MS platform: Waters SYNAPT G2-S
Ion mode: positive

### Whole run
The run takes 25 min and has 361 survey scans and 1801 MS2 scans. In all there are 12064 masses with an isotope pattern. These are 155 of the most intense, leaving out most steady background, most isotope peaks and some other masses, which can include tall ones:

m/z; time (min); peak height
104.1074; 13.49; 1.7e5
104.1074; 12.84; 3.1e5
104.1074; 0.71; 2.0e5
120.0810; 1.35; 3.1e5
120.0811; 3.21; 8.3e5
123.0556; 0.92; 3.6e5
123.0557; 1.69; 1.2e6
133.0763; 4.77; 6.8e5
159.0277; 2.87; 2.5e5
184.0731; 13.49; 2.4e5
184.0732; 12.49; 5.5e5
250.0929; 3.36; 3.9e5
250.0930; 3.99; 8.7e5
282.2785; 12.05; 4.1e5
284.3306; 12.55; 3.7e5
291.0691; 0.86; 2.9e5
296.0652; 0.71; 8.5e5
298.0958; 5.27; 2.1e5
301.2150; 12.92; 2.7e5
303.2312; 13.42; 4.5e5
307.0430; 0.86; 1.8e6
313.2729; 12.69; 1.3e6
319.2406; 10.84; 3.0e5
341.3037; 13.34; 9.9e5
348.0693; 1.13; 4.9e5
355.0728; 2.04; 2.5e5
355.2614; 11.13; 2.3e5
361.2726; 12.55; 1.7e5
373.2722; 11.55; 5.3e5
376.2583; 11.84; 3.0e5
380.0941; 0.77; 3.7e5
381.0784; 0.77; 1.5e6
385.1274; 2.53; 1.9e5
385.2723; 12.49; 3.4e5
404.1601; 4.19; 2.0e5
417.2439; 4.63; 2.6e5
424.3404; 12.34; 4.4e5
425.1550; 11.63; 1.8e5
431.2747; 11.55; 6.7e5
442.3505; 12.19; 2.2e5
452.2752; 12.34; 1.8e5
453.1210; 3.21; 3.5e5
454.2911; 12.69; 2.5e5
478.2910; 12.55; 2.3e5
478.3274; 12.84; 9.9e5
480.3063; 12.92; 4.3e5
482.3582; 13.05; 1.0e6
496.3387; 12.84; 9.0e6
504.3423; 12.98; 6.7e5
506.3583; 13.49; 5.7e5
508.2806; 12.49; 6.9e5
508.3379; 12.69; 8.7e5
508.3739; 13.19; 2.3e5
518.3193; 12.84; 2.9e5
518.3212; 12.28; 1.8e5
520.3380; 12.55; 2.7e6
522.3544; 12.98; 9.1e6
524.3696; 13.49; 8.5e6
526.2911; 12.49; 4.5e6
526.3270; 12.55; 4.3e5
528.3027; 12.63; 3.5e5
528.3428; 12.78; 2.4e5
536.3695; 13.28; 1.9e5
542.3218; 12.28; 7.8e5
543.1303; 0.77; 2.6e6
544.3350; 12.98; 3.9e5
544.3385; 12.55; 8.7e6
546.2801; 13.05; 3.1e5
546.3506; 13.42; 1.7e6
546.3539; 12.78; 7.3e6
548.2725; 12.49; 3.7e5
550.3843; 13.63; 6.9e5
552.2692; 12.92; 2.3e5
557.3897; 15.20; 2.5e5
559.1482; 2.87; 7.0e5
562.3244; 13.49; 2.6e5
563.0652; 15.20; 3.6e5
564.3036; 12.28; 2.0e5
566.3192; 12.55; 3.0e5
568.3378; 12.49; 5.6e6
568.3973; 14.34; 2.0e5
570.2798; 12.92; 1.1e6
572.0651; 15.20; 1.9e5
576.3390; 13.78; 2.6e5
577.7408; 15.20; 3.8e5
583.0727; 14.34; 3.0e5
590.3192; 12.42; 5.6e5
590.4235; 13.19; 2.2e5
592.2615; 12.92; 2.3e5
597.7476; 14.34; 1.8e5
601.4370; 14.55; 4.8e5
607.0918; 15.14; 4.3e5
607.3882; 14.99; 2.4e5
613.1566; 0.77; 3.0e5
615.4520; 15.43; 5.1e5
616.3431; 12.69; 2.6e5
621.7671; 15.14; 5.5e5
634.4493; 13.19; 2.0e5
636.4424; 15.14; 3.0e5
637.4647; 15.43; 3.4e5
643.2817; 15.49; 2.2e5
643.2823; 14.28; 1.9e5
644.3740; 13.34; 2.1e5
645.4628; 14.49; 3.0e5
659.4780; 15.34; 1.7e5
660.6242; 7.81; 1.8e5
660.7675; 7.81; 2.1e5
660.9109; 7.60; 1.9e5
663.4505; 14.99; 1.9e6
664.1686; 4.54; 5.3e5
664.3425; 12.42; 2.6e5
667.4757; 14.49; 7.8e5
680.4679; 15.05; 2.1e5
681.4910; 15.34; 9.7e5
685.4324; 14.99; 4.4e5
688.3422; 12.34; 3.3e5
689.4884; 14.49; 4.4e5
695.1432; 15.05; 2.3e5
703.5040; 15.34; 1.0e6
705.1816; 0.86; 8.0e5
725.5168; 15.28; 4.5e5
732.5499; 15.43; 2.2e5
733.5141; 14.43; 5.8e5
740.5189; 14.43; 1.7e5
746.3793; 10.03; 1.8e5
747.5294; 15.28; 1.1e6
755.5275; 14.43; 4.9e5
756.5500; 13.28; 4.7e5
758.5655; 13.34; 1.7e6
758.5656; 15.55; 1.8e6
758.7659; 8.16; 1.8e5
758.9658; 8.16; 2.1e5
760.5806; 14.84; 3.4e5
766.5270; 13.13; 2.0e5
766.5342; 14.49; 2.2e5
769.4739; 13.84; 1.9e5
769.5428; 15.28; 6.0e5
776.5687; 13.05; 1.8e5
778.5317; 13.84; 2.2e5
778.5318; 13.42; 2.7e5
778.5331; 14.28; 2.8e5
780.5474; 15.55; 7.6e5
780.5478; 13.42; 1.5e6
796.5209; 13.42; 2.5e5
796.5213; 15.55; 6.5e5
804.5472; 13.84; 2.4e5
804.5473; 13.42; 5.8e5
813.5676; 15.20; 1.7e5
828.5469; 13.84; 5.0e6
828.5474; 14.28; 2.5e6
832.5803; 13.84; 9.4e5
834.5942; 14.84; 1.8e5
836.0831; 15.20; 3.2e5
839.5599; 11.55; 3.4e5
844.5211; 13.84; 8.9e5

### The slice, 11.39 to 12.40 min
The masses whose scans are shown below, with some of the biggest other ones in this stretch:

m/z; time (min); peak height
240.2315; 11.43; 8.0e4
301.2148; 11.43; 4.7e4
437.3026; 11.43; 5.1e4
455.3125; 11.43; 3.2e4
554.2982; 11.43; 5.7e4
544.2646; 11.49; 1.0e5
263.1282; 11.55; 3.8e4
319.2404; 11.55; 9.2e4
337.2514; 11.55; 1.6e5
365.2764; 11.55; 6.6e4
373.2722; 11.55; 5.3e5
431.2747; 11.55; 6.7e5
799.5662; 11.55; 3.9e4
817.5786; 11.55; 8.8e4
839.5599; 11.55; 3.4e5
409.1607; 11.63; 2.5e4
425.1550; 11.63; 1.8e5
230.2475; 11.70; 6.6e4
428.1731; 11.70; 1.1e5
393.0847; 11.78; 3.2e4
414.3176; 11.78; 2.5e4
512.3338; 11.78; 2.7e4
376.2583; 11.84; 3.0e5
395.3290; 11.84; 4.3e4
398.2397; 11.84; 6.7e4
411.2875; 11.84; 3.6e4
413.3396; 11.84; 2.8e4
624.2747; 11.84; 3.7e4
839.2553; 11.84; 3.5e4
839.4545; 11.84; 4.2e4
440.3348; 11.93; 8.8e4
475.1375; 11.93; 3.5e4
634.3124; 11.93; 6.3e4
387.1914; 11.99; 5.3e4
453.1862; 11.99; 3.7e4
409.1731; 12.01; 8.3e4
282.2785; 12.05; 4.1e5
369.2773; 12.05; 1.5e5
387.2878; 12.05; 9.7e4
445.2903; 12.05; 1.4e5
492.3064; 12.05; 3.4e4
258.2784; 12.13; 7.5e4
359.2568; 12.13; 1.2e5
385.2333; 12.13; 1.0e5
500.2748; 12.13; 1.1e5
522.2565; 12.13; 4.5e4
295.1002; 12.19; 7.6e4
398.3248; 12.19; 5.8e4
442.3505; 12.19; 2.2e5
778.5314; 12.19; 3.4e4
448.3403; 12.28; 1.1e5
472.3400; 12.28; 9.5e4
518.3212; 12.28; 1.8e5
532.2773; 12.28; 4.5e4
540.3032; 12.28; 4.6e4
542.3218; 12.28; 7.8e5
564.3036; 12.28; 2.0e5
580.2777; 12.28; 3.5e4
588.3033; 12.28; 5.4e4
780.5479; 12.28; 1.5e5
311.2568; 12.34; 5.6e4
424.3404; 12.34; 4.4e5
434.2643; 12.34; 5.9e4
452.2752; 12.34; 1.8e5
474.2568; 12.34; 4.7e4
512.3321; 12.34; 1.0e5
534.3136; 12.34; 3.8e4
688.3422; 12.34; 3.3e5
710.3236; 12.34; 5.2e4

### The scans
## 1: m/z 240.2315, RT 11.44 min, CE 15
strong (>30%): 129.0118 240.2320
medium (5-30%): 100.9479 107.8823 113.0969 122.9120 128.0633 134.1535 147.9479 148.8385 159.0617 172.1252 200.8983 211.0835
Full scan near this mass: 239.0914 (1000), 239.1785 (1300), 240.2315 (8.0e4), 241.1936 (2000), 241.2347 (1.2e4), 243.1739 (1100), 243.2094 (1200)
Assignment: Composition C15H30NO+; not identified further. A better scan would help confirm this. Much of the strong signal is not assigned to this ion.

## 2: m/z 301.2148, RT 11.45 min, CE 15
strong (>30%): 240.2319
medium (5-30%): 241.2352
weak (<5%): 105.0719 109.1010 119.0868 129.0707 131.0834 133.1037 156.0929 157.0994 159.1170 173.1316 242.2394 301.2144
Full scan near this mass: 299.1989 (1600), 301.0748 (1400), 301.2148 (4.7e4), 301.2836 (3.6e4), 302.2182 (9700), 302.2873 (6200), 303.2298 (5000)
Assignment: Composition C20H29O2+; not identified further. A better scan would help confirm this. Much of the strong signal is not assigned to this ion. The spectrum may be mixed.

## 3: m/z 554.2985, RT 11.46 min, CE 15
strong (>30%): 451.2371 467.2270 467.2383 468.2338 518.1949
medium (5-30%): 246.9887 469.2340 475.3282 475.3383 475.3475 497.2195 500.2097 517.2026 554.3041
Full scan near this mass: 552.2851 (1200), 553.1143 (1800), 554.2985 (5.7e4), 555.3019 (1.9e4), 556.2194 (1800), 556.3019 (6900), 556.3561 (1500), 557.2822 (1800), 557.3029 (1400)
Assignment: No annotation.

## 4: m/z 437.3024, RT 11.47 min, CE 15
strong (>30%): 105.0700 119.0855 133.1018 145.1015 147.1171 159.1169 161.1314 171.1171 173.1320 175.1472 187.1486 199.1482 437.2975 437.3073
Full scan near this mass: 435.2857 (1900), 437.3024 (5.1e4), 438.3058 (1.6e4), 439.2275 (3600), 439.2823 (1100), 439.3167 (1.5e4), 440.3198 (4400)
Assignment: Ion formula probably C29H41O3+. (p = 0.86).
Peaks:
  105.0700 C8H9+
  119.0855 C9H11+
  133.1018 C10H13+
  145.1015 C11H13+
  147.1171 C11H15+
  159.1169 C12H15+
  171.1171 C13H15+
  173.1320 C13H17+
  187.1486 C14H19+
  199.1482 C15H19+
  437.3073 precursor

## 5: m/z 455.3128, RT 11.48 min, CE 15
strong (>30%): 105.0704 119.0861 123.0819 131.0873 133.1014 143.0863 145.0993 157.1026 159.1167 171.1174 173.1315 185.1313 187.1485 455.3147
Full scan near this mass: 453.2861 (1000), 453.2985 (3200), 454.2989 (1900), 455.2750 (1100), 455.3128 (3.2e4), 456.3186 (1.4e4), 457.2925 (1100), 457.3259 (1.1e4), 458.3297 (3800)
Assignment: Ion formula probably C29H43O4+. (p = 0.85).
Peaks:
  105.0704 C8H9+
  119.0861 C9H11+
  133.1014 C10H13+
  143.0863 C11H11+
  159.1167 C12H15+
  171.1174 C13H15+
  187.1485 C14H19+
  455.3147 precursor

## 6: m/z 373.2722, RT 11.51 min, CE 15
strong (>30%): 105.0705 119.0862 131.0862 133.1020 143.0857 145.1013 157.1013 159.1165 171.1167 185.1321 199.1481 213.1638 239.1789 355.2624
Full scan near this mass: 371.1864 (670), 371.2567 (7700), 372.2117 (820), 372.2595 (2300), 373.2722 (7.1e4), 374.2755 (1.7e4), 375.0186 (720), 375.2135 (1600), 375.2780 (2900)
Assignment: Composition C24H37O3+; not identified further. (p = 1.00). Class: Steroids and steroid derivatives.
Peaks:
  105.0705 C8H9+
  119.0862 C9H11+
  131.0862 C10H11+
  133.1020 C10H13+
  143.0857 C11H11+
  145.1013 C11H13+
  157.1013 C12H13+
  159.1165 C12H15+
  171.1167 C13H15+
  185.1321 C14H17+
  199.1481 C15H19+
  213.1638 C16H21+
  239.1789 C18H23+
  355.2624 C24H35O2+ (H2O lost)

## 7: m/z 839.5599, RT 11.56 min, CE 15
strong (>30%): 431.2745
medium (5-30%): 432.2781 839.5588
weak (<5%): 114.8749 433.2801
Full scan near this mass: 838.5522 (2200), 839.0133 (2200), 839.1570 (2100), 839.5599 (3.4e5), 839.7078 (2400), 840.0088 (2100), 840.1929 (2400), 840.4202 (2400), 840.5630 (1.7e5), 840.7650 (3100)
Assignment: Composition C48H80NaO10+; not identified further. (p = 1.00). Class: Steroids and steroid derivatives.
Peaks:
  431.2745 C33H35+
  839.5588 precursor

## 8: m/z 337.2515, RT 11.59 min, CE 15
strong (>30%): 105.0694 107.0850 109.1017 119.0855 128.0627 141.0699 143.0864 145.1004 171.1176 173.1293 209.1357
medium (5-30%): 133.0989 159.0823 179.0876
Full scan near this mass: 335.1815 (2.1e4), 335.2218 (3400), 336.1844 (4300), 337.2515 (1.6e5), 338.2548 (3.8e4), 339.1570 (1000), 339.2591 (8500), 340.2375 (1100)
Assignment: Ion formula probably C24H33O+. Another ion of the same compound would help confirm this.

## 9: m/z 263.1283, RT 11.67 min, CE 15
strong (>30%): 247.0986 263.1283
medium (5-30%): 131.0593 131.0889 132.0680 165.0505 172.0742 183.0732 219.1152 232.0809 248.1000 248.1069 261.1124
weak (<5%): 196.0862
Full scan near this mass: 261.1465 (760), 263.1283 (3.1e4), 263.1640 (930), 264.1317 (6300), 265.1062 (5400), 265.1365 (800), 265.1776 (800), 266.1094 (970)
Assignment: Unknown.

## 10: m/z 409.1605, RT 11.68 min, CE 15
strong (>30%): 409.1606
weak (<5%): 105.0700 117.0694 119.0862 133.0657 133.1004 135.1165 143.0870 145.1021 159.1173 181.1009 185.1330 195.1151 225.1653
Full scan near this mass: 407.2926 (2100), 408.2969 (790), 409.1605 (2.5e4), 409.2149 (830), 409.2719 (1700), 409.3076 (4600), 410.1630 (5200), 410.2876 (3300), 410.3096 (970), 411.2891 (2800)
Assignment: Ion formula probably C22H26NaO6+. A better scan would help confirm this. (p = 0.79).
Peaks:
  105.0700 C8H9+
  117.0694 C9H9+
  119.0862 C9H11+
  133.0657 C9H9O+
  135.1165 C10H15+
  145.1021 C11H13+
  159.1173 C12H15+
  181.1009 C14H13+
  185.1330 C14H17+
  225.1653 C17H21+
  409.1606 precursor

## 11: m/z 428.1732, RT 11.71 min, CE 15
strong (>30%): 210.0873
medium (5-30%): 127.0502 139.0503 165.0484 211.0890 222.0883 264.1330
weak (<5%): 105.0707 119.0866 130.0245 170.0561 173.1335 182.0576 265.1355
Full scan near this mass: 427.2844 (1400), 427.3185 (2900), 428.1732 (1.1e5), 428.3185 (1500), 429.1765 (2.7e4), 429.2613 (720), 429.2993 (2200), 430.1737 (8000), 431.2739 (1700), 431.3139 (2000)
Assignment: By mass alone: 139.0503 C6H7N2O2+, 127.0502 C5H7N2O2+.

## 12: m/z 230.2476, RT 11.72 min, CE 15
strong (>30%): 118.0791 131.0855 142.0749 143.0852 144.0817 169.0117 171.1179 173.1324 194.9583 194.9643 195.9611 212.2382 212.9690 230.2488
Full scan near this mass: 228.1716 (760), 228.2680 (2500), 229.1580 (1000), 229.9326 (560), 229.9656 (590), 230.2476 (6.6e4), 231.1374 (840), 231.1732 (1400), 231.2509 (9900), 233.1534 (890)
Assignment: Ion formula probably C14H32NO+. A better scan would help confirm this. Much of the strong signal is not assigned to this ion.

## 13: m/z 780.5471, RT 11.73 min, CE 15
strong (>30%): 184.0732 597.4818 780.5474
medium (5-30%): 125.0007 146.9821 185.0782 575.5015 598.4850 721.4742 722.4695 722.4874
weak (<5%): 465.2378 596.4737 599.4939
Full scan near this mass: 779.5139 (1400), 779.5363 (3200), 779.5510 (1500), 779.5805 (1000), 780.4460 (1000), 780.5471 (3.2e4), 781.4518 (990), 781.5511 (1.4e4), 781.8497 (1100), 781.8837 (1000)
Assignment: Ion formula probably C42H80NNaO8P+. (p = 0.62). Class: Glycerophospholipids.
Peaks:
  146.9821 C2H5NaO4P+
  780.5474 precursor

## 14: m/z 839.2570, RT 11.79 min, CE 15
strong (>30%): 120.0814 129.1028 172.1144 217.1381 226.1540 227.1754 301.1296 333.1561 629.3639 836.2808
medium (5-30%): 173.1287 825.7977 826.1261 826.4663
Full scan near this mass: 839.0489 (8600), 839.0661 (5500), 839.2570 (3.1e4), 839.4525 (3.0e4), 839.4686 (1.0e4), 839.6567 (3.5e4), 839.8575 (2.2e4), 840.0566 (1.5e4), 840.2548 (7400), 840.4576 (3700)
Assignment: By mass alone: 129.1028 C6H13N2O+, 120.0814 C8H10N+. The spectrum may be mixed.

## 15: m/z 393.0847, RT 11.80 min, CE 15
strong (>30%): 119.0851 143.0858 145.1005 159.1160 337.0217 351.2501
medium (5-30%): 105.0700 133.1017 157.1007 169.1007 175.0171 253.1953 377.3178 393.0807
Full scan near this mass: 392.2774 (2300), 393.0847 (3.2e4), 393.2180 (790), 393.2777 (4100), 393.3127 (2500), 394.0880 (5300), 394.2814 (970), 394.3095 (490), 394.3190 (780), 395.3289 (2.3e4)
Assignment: By mass alone: 169.1007 C13H13+, 157.1007 C12H13+, 145.1005 C11H13+, 143.0858 C11H11+, 133.1017 C10H13+, 119.0851 C9H11+, 105.0700 C8H9+.

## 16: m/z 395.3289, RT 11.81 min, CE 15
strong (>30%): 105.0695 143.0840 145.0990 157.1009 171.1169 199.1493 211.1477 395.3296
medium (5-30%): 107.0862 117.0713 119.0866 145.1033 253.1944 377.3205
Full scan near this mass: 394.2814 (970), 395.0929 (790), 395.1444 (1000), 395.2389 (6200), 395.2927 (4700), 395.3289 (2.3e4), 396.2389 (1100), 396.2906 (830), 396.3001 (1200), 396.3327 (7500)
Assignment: Composition C28H43O+; not identified further. (p = 0.98). Class: Steroids and steroid derivatives. A better scan would help confirm this.
Peaks:
  105.0695 C8H9+
  107.0862 C8H11+
  119.0866 C9H11+
  157.1009 C12H13+
  171.1169 C13H15+
  199.1493 C15H19+
  211.1477 C16H19+
  253.1944 C19H25+
  377.3205 C28H41+ (H2O lost)
  395.3296 precursor

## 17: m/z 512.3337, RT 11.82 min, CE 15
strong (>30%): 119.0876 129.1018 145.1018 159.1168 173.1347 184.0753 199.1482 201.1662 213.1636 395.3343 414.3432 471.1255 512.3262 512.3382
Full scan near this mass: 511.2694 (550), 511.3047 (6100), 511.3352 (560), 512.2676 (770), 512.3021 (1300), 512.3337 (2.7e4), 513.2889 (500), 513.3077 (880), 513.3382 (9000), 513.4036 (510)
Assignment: By mass alone: 159.1168 C12H15+, 145.1018 C11H13+.

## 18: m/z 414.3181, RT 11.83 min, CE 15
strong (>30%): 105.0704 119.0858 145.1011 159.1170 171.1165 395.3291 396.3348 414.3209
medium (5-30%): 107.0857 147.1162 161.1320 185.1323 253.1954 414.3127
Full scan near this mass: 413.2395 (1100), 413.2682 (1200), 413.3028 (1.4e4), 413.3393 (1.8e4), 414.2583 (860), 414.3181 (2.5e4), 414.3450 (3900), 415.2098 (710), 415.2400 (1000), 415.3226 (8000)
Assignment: By mass alone: 171.1165 C13H15+, 161.1320 C12H17+, 159.1170 C12H15+, 147.1162 C11H15+, 145.1011 C11H13+, 119.0858 C9H11+, 107.0857 C8H11+, 105.0704 C8H9+.

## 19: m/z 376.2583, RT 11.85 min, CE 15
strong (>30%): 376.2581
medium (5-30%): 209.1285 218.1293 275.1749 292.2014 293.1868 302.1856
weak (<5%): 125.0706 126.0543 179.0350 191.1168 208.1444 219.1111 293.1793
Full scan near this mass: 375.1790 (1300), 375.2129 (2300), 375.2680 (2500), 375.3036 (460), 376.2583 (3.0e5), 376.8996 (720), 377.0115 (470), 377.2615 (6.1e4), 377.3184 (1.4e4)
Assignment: [M+H]+ of C21H33N3O3; a weak lead is CC(C)(C)C(=O)Nc1cc(NC(=O)C(C)(C)C)cc(NC(=O)C(C)(C)C)c1 or something close to it. (p = 0.52).
Ranked candidates for C21H33N3O3 [M+H]+:
  0.40 CC(C)(C)C(=O)Nc1cc(NC(=O)C(C)(C)C)cc(NC(=O)C(C)(C)C)c1
  0.60 other
Peaks:
  125.0706 C6H9N2O+
  126.0543 C6H8NO2+
  208.1444 C11H18N3O+
  209.1285 C11H17N2O2+
  218.1293 C12H16N3O+
  275.1749 C16H23N2O2+
  292.2014 C16H26N3O2+ (C5H8O lost)
  293.1868 C16H25N2O3+ (C5H9N lost)
  302.1856 C17H24N3O2+ (C4H10O lost)
  376.2581 precursor

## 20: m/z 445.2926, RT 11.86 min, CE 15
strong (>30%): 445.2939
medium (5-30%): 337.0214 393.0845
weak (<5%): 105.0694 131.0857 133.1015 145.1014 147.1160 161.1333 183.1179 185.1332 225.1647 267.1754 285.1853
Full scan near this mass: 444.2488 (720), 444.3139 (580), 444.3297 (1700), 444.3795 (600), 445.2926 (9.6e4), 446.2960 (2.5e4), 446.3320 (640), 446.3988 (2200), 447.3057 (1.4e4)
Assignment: Ion formula probably C27H41O5+. (p = 0.54).
Peaks:
  105.0694 C8H9+
  131.0857 C10H11+
  133.1015 C10H13+
  145.1014 C11H13+
  161.1333 C12H17+
  183.1179 C14H15+
  185.1332 C14H17+
  225.1647 C17H21+
  267.1754 C19H23O+
  285.1853 C19H25O2+
  445.2939 precursor

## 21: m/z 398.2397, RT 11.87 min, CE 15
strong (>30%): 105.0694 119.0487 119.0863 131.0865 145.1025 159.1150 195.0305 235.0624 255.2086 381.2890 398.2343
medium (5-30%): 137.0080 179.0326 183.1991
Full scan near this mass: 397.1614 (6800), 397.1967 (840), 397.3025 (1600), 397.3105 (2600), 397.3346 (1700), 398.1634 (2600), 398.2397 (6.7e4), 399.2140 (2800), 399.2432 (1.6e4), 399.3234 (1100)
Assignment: Comes out with scan 19, and together they fit one molecule, C21H33N3O3, as [M+H]+ there and [M+Na]+ here. So this ion is probably C21H33N3NaO3+.
Peaks:
  105.0694 C8H9+
  119.0487 C8H7O+
  119.0863 C9H11+
  131.0865 C10H11+
  179.0326 C7H5N3O3+•

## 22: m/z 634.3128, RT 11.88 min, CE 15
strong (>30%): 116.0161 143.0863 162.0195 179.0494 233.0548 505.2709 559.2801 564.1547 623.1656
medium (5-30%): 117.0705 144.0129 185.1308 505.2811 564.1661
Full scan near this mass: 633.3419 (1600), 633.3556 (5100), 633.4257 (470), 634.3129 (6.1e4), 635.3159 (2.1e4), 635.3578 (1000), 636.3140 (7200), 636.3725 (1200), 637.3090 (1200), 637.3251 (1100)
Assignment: By mass alone: 143.0863 C11H11+, 117.0705 C9H9+.

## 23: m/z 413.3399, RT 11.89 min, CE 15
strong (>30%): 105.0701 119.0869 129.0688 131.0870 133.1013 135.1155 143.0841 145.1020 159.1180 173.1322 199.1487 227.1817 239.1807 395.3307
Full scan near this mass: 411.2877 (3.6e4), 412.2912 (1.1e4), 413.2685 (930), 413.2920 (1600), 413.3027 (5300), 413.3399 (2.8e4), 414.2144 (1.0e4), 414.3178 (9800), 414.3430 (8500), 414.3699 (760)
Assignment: Composition C28H45O2+; not identified further. (p = 1.00). Class: Steroids and steroid derivatives.
Peaks:
  105.0701 C8H9+
  133.1013 C10H13+
  145.1020 C11H13+
  159.1180 C12H15+
  173.1322 C13H17+
  199.1487 C15H19+
  239.1807 C18H23+
  395.3307 C28H43O+ (H2O lost)

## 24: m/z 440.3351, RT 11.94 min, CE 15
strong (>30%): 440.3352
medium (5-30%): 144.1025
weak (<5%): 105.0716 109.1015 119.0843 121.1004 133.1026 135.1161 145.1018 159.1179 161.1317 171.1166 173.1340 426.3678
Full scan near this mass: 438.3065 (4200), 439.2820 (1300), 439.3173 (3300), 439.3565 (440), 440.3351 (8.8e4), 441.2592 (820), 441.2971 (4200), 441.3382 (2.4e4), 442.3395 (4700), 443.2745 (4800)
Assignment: Likely formula C25H45NO5 ([M+H]+, ion C25H46NO5+). (p = 0.79).
Ranked candidates for C25H45NO5 [M+H]+:
  0.15 CCCCCC=CCC=CCCCCCC(O)CC(=O)OC(CCC(=O)[O-])[N+](C)(C)C (in silico)
  0.85 other
Peaks:
  109.1015 C8H13+
  121.1004 C9H13+
  135.1161 C10H15+
  144.1025 C7H14NO2+
  145.1018 C11H13+
  159.1179 C12H15+
  161.1317 C12H17+
  171.1166 C13H15+
  440.3352 precursor

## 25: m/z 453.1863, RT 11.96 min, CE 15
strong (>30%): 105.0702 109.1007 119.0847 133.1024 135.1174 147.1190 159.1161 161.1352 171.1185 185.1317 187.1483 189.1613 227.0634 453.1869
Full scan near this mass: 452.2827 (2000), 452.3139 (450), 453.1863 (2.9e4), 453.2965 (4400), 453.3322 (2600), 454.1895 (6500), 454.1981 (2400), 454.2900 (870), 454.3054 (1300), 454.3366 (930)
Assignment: Ion formula probably C24H30NaO7+. The call may need more than this one scan. (p = 0.54).
Peaks:
  105.0702 C8H9+
  109.1007 C8H13+
  119.0847 C9H11+
  135.1174 C10H15+
  159.1161 C12H15+
  185.1317 C14H17+
  187.1483 C14H19+
  453.1869 precursor

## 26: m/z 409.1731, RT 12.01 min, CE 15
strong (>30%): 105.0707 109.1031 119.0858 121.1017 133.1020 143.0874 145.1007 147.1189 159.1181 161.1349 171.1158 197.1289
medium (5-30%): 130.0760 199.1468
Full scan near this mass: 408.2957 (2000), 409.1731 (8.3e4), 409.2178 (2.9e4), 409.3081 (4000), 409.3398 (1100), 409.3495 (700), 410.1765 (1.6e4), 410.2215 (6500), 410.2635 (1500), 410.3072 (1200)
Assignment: By mass alone: 145.1007 C11H13+, 133.1020 C10H13+, 121.1017 C9H13+, 119.0858 C9H11+, 105.0707 C8H9+.

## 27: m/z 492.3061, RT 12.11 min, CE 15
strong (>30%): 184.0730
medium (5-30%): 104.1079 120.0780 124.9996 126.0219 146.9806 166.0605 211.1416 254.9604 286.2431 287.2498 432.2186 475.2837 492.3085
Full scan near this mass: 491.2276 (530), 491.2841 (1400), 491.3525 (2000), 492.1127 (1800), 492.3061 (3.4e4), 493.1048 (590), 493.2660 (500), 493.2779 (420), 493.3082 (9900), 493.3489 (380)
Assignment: Probably LPC 16:2, C24H46NO7P, as [M+H]+. (p = 0.76).
Peaks:
  104.1079 C5H14NO+
  124.9996 C2H6O4P+
  184.0730 C5H15NO4P+
  475.2837 C24H44O7P+ (NH3 lost)
  492.3085 precursor

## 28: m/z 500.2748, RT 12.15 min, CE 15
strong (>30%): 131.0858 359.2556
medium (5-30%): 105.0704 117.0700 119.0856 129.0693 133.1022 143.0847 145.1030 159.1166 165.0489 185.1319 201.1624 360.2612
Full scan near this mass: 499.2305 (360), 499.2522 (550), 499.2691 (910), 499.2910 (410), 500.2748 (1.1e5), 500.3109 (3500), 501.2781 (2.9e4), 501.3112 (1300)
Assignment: LPE 20:5, C25H42NO7P, [M+H]+; lysophosphatidylethanolamine by its class-specific fragments.
Peaks:
  105.0704 C8H9+
  117.0700 C9H9+
  119.0856 C9H11+
  129.0693 C10H9+
  131.0858 C10H11+
  133.1022 C10H13+
  159.1166 C12H15+
  185.1319 C14H17+

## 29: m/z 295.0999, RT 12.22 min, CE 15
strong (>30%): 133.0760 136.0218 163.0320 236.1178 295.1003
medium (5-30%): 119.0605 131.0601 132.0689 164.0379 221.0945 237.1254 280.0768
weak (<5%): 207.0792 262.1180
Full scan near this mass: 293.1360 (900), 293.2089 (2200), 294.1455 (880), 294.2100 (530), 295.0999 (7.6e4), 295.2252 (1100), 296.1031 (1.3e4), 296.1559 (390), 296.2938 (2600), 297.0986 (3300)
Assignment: Ion formula probably C16H15N4S+. (p = 0.69).
Peaks:
  119.0605 C7H7N2+
  131.0601 C8H7N2+
  133.0760 C8H9N2+
  136.0218 C7H6NS+
  163.0320 C8H7N2S+
  236.1178 C15H14N3+ (CHNS lost)
  237.1254 C15H15N3+•
  295.1003 precursor

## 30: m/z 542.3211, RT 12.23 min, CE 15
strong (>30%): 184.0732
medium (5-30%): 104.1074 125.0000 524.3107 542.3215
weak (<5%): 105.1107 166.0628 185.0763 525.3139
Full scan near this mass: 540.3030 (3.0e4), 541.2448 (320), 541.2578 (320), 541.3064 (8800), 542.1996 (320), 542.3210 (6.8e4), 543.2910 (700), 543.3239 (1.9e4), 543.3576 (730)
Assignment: [M+H]+ of LPC 20:5, C28H48NO7P (rule-based lipid annotation).
Peaks:
  104.1074 C5H14NO+
  125.0000 C2H6O4P+
  166.0628 C5H13NO3P+
  184.0732 C5H15NO4P+
  542.3215 precursor

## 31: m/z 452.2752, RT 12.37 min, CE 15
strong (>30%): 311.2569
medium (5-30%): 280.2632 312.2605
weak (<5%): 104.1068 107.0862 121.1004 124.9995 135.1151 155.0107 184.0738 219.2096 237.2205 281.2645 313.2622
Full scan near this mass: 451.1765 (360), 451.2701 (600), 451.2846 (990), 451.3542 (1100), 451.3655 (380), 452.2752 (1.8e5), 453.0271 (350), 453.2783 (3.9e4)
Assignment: lysophosphatidylethanolamine; LPE 16:1; C21H42NO7P; [M+H]+.
Peaks:
  280.2632 C18H34NO+
  311.2569 C19H35O3+

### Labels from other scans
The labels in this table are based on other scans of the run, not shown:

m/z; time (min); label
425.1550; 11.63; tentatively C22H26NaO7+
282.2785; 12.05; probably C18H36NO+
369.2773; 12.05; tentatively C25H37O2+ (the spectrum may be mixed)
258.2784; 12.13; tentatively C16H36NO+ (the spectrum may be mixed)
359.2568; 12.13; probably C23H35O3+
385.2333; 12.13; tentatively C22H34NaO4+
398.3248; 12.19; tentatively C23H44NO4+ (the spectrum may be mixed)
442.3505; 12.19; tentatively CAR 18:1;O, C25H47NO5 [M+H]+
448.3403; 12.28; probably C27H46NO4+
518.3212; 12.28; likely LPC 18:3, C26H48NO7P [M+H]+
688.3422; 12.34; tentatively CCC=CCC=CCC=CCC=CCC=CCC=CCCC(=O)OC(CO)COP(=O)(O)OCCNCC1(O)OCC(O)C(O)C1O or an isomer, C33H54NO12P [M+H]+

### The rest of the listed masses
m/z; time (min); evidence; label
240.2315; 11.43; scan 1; probably C15H30NO+ (the spectrum may be mixed)
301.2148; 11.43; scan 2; probably C20H29O2+ (the spectrum may be mixed)
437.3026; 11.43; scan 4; tentatively C29H41O3+
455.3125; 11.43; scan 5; tentatively C29H43O4+
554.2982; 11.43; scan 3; unknown
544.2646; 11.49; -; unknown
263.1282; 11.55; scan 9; unknown
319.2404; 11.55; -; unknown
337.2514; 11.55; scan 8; tentatively C24H33O+
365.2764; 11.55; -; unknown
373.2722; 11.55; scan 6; C24H37O3+
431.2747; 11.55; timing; probably an in-source fragment of the molecule that gives 839.5599 (C48H80NaO10+)
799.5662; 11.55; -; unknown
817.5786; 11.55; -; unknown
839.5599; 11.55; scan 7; C48H80NaO10+
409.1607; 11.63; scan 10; tentatively C22H26NaO6+
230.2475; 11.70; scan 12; tentatively C14H32NO+ (the spectrum may be mixed)
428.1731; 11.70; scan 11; unknown
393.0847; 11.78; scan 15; unknown
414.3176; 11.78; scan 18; unknown
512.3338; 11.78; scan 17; unknown
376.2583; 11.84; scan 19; tentatively CC(C)(C)C(=O)Nc1cc(NC(=O)C(C)(C)C)cc(NC(=O)C(C)(C)C)c1 or an isomer, C21H33N3O3 [M+H]+, usually a lab contaminant
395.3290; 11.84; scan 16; probably C28H43O+
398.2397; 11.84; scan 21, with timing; probably [M+Na]+ of the molecule that gives 376.2583 (C21H33N3O3), usually a lab contaminant
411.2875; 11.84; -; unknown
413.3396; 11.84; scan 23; C28H45O2+
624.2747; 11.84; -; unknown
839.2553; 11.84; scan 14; unknown
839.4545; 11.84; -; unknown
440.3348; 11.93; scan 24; probably C25H45NO5 [M+H]+
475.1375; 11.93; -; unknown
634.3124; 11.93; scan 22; unknown
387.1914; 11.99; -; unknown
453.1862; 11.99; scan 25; tentatively C24H30NaO7+
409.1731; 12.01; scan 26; unknown
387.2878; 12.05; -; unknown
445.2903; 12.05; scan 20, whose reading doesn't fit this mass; unknown
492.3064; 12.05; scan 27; likely LPC 16:2, C24H46NO7P [M+H]+
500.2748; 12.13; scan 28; LPE 20:5, C25H42NO7P [M+H]+
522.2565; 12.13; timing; probably [M+Na]+ of the molecule that gives 500.2748 (LPE 20:5)
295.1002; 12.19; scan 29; tentatively C16H15N4S+
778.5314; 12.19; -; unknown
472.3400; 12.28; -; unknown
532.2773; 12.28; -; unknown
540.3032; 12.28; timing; probably [M+Na]+ of the molecule that gives 518.3212 (likely LPC 18:3)
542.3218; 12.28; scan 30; LPC 20:5, C28H48NO7P [M+H]+
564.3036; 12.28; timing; probably [M+Na]+ of the molecule that gives 542.3218 (LPC 20:5)
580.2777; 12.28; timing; probably [M+K]+ of the molecule that gives 542.3218 (LPC 20:5)
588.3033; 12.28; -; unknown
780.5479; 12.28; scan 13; tentatively C42H80NNaO8P+
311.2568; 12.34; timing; probably an in-source fragment of the molecule that gives 452.2752 (LPE 16:1)
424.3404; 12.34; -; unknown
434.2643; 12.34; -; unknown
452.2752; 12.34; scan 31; LPE 16:1, C21H42NO7P [M+H]+
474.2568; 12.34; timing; probably [M+Na]+ of the molecule that gives 452.2752 (LPE 16:1)
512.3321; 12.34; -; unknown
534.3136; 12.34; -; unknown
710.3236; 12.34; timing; probably [M+Na]+ of the molecule that gives 688.3422 (C33H54NO12P)

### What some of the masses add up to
- At 11.84 min, 2 masses probably come from one molecule, tentatively CC(C)(C)C(=O)Nc1cc(NC(=O)C(C)(C)C)cc(NC(=O)C(C)(C)C)c1 or an isomer (C21H33N3O3), usually a lab contaminant: 376.2583 [M+H]+ and 398.2397 [M+Na]+.
- At 12.13 min, 2 masses probably come from one molecule, LPE 20:5 (C25H42NO7P): 500.2748 [M+H]+ and 522.2565 [M+Na]+.
- At 12.28 min, 3 masses probably come from one molecule, LPC 20:5 (C28H48NO7P): 542.3218 [M+H]+, 564.3036 [M+Na]+ and 580.2777 [M+K]+.
- At 12.28 min, 2 masses probably come from one molecule, likely LPC 18:3 (C26H48NO7P): 518.3212 [M+H]+ and 540.3032 [M+Na]+.
- At 12.34 min, 3 masses probably come from one molecule, LPE 16:1 (C21H42NO7P): 452.2752 [M+H]+, 474.2568 [M+Na]+ and 311.2568 fragment.
- At 12.34 min, 2 masses probably come from one molecule, tentatively CCC=CCC=CCC=CCC=CCC=CCC=CCCC(=O)OC(CO)COP(=O)(O)OCCNCC1(O)OCC(O)C(O)C1O or an isomer (C33H54NO12P): 688.3422 [M+H]+ and 710.3236 [M+Na]+.